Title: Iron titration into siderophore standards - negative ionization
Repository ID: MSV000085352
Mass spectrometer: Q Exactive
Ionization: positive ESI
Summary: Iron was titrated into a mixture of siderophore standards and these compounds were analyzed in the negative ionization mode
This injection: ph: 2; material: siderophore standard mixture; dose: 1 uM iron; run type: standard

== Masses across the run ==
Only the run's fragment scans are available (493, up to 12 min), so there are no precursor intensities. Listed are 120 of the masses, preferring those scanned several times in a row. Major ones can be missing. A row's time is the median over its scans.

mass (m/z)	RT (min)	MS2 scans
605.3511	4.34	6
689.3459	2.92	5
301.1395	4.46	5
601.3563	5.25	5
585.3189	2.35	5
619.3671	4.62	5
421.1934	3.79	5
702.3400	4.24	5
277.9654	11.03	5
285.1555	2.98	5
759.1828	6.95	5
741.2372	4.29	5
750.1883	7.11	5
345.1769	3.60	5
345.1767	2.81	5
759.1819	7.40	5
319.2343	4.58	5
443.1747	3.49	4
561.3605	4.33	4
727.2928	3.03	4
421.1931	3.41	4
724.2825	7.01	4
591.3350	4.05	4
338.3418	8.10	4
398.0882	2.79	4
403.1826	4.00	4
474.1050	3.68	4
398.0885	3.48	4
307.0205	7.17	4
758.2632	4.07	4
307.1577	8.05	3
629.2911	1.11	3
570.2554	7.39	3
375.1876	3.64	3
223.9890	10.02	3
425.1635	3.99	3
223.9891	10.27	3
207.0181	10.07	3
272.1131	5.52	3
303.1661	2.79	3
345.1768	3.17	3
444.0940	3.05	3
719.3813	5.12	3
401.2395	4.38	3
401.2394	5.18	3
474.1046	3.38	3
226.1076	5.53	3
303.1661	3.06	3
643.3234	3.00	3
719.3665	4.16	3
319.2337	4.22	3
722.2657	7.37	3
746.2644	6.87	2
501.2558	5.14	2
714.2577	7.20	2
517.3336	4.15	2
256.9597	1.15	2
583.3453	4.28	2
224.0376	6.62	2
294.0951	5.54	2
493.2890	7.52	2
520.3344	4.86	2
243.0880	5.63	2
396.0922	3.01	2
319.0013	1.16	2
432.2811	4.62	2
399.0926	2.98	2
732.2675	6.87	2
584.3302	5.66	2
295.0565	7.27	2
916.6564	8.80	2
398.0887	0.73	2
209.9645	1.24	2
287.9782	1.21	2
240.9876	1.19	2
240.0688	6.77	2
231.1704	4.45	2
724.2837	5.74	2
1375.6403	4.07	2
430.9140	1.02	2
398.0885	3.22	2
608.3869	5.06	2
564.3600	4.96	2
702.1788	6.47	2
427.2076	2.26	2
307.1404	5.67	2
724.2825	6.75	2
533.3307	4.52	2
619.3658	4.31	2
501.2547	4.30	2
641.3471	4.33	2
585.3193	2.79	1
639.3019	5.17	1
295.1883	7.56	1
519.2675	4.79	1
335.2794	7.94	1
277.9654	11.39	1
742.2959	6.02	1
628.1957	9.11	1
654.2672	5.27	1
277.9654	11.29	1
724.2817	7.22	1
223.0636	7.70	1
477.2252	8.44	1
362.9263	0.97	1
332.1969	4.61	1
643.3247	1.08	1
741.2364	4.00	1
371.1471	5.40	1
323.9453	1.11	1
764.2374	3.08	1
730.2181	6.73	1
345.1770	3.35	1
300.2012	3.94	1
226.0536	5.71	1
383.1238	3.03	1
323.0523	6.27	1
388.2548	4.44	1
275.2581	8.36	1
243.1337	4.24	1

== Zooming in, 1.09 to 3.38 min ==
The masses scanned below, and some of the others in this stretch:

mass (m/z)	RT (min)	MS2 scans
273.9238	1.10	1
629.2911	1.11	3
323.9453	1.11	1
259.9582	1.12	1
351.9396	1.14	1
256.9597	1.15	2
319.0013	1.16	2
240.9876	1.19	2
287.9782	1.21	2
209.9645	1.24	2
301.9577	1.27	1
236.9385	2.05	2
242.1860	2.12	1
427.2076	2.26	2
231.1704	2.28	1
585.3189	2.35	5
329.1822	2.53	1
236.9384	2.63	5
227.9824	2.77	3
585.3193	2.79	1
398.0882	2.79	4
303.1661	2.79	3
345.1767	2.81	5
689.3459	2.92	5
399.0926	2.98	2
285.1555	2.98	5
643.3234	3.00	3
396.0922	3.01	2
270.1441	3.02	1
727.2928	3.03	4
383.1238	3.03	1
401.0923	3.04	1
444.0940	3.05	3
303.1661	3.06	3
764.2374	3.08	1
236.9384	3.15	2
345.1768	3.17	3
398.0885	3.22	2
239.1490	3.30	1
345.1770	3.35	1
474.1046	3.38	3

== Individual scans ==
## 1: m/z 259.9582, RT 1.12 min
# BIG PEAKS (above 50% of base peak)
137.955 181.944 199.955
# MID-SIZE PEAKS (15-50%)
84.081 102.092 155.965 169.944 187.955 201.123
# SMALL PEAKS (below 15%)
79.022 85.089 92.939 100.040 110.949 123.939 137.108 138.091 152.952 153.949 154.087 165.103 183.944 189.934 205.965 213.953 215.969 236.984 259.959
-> Reads as inorganic or metal-containing ion. Estimated probability 0.80.

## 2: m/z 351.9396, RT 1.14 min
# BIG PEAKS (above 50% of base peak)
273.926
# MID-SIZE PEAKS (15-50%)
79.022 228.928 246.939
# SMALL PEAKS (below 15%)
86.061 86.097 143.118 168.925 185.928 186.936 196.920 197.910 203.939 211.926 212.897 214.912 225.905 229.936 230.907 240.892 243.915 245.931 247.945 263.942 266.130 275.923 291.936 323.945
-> Reads as inorganic or metal-containing ion. Estimated probability 0.80.

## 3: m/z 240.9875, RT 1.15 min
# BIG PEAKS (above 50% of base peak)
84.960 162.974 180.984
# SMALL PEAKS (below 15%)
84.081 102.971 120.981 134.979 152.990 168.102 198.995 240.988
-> Reads as inorganic or metal-containing ion. Estimated probability 0.80.

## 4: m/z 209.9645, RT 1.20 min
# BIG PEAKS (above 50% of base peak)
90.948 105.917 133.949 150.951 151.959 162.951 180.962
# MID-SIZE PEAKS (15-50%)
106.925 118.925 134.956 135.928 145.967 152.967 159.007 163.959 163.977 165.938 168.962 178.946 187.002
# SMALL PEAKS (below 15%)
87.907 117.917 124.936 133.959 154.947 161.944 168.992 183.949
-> Reads as inorganic or metal-containing ion. Estimated probability 0.80.

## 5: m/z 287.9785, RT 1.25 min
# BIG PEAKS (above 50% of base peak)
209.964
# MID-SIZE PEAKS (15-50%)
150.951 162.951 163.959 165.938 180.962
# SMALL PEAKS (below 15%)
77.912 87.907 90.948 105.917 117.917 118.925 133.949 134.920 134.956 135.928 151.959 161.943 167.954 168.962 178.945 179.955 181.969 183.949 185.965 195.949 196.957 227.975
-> Reads as inorganic or metal-containing ion. Estimated probability 0.80.

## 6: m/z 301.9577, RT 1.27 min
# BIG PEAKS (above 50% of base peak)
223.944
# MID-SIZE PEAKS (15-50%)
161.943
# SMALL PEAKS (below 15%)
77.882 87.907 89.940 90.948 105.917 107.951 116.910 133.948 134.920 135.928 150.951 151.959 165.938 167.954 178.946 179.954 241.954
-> Reads as inorganic or metal-containing ion. Estimated probability 0.80.

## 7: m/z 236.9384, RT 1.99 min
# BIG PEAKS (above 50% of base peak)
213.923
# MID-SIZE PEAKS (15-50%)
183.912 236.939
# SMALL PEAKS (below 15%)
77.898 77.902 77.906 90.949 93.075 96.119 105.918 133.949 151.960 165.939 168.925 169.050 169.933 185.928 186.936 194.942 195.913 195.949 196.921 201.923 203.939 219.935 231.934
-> Reads as inorganic or metal-containing ion. Estimated probability 0.80.

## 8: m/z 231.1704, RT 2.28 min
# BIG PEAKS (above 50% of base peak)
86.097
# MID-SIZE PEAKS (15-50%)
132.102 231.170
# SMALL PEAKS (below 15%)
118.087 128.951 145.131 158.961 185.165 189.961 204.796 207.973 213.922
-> Ion C11H23N2O3+, likely [M+H]+ of C11H22N2O3; structure open. Estimated probability 0.97. Likely class: Carboxylic acids and derivatives.
Peak assignments: 86.097 C5H12N+ | 132.102 C6H14NO2+ loss of C5H9NO | 185.165 C10H21N2O+ loss of CH2O2 | 231.170 precursor

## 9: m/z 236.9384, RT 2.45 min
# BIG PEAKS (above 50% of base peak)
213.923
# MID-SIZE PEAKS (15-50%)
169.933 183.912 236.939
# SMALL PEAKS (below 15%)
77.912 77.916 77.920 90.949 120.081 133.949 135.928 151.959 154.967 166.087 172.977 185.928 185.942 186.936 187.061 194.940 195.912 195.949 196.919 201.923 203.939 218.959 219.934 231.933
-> Reads as inorganic or metal-containing ion. Estimated probability 0.80.

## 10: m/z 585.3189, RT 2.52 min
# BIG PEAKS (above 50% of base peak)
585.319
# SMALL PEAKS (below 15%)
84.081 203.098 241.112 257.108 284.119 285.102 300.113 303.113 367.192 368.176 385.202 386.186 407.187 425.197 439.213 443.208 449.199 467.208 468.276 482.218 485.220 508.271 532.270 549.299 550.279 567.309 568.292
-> Precursor loses NH3 to 568.292, H2O to 567.309.

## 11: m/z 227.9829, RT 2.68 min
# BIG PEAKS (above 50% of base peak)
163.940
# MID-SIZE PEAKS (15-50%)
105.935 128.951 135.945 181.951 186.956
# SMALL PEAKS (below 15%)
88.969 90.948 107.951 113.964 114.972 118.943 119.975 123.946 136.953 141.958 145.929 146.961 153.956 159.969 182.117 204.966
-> Reads as inorganic or metal-containing ion. Estimated probability 0.80.

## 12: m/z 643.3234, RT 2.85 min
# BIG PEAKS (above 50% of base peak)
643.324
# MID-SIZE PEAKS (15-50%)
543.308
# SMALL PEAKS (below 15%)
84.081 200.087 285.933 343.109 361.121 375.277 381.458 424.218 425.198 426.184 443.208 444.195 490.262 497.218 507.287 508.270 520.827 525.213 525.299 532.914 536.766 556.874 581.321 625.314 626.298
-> Precursor loses H2O to 625.314.

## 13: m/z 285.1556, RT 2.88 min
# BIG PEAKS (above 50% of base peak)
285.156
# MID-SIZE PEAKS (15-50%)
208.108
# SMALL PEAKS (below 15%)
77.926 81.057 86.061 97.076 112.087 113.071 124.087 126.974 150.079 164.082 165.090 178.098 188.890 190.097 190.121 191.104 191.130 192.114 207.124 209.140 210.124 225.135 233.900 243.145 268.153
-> Ion formula probably C12H21N4O4+. Estimated probability 0.71.
Peak assignments: 86.061 C4H8NO+ | 97.076 C5H9N2+ | 112.087 C5H10N3+ | 113.071 C5H9N2O+ | 124.087 C6H10N3+ | 150.079 C8H10N2O+• | 164.082 C8H10N3O+ | 165.090 C8H11N3O+• | 178.098 C9H12N3O+ | 190.097 C10H12N3O+ | 190.121 C10H14N4+• | 191.130 C10H15N4+ loss of C2H6O4 | 192.114 C10H14N3O+ loss of C2H7NO3 | 207.124 C10H15N4O+ loss of C2H6O3 | 208.108 C10H14N3O2+ loss of C2H7NO2 | 209.140 C10H17N4O+ loss of C2H4O3 | 210.124 C10H16N3O2+ loss of C2H5NO2 | 225.135 C10H17N4O2+ loss of C2H4O2 | 243.145 C10H19N4O3+ loss of C2H2O | 268.153 C12H20N4O3+• | 285.156 precursor

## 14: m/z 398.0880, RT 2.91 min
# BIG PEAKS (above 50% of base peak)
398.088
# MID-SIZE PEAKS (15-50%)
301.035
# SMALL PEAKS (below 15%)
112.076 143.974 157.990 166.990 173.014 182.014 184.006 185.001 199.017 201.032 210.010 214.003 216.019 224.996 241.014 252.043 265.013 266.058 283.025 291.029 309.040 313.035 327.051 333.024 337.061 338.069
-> Fragments with one fitting formula: 112.076 C6H10NO+.

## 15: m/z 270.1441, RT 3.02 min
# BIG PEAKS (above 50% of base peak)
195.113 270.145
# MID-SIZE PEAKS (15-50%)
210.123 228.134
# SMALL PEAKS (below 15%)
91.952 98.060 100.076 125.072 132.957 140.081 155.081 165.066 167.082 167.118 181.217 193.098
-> Precursor loses C2H2O to 228.134, C2H4O2 to 210.123, C2H5NO2 to 195.113. Fragments with one fitting formula: 167.118 C9H15N2O+, 167.082 C8H11N2O2+, 98.060 C5H8NO+.

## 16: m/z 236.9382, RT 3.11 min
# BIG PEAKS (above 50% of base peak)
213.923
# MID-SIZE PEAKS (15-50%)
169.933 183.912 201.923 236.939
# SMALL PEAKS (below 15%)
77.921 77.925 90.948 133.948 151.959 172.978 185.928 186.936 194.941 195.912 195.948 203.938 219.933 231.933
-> Reads as inorganic or metal-containing ion. Estimated probability 0.80.

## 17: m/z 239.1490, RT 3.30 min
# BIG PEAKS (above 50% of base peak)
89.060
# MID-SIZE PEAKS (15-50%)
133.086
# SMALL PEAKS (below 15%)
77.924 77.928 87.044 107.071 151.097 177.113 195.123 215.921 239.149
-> [M+H]+ of C10H22O6, probably pentaethylene glycol, OCCOCCOCCOCCOCCO. Estimated probability 0.90. Likely class: Organooxygen compounds.
Chance of each structure for C10H22O6 [M+H]+: pentaethylene glycol, OCCOCCOCCOCCOCCO (0.90) | not listed (0.10)
Peak assignments: 89.060 C4H9O2+ (piece *CCOCCO) | 133.086 C6H13O3+ (piece *CCOCCOCCO) | 239.149 precursor

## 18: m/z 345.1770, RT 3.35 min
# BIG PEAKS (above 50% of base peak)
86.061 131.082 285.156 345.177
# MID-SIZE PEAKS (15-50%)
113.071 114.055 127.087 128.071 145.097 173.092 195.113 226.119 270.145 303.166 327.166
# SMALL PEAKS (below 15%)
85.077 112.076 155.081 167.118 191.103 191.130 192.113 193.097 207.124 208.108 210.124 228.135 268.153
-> [M+H]+ of C14H24N4O6: Rhodotorulic acid, CC(=O)N(O)CCCC1N=C(O)C(CCCN(O)C(C)=O)N=C1O. Estimated probability 0.97. Likely class: Carboxylic acids and derivatives.
Chance of each structure for C14H24N4O6 [M+H]+: Rhodotorulic acid, CC(=O)N(O)CCCC1N=C(O)C(CCCN(O)C(C)=O)N=C1O (0.97) | not listed (0.03)
Peak assignments: 85.077 C4H9N2+ | 86.061 C4H8NO+ | 113.071 C5H9N2O+ | 114.055 C5H8NO2+ | 127.087 C6H11N2O+ | 128.071 C6H10NO2+ | 131.082 C5H11N2O2+ | 145.097 C6H13N2O2+ | 173.092 C7H13N2O3+ | 191.103 C7H15N2O4+ | 192.113 C10H14N3O+ | 193.097 C10H13N2O2+ | 195.113 C10H15N2O2+ | 207.124 C10H15N4O+ | 208.108 C10H14N3O2+ | 210.124 C10H16N3O2+ | 226.119 C10H16N3O3+ | 228.135 C10H18N3O3+ | 270.145 C12H20N3O4+ (piece *CCCC1N=C(O)C(CCCN(O)C(C)=O)N=C1O) | 285.156 C12H21N4O4+ loss of C2H4O2 | 303.166 C12H23N4O5+ loss of C2H2O | 327.166 C14H23N4O5+ loss of H2O | 345.177 precursor

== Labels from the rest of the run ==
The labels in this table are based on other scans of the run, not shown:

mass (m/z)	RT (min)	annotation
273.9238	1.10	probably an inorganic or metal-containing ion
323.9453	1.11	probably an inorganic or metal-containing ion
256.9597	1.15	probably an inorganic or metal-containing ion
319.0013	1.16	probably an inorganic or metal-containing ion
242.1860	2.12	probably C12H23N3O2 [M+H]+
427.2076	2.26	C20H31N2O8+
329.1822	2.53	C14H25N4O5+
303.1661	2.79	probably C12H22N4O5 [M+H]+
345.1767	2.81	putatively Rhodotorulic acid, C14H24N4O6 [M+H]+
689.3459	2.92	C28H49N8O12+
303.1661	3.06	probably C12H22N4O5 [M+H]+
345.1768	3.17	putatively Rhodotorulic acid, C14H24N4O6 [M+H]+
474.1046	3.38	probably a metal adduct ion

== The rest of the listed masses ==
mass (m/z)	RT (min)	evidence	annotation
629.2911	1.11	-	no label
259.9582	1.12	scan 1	probably an inorganic or metal-containing ion
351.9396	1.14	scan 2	probably an inorganic or metal-containing ion
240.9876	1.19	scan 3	probably an inorganic or metal-containing ion
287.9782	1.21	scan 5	probably an inorganic or metal-containing ion
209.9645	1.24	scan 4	probably an inorganic or metal-containing ion
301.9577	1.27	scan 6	probably an inorganic or metal-containing ion
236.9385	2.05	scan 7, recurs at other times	probably an inorganic or metal-containing ion (perhaps background, or a peak's tail)
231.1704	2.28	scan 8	probably C11H22N2O3 [M+H]+
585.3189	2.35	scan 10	no label
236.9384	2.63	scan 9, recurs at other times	probably an inorganic or metal-containing ion (perhaps background, or a peak's tail)
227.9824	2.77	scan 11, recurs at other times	probably an inorganic or metal-containing ion (perhaps background, or a peak's tail)
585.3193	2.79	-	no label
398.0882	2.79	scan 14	no label
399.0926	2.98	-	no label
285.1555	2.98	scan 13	tentatively C12H21N4O4+
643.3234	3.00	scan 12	no label
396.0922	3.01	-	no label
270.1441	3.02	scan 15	no label
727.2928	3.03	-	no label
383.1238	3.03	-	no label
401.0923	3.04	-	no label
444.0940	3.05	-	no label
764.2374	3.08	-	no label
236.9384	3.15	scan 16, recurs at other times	probably an inorganic or metal-containing ion (perhaps background, or a peak's tail)
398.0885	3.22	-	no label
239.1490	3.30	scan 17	likely pentaethylene glycol, C10H22O6 [M+H]+, usually a lab contaminant
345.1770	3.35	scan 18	Rhodotorulic acid, C14H24N4O6 [M+H]+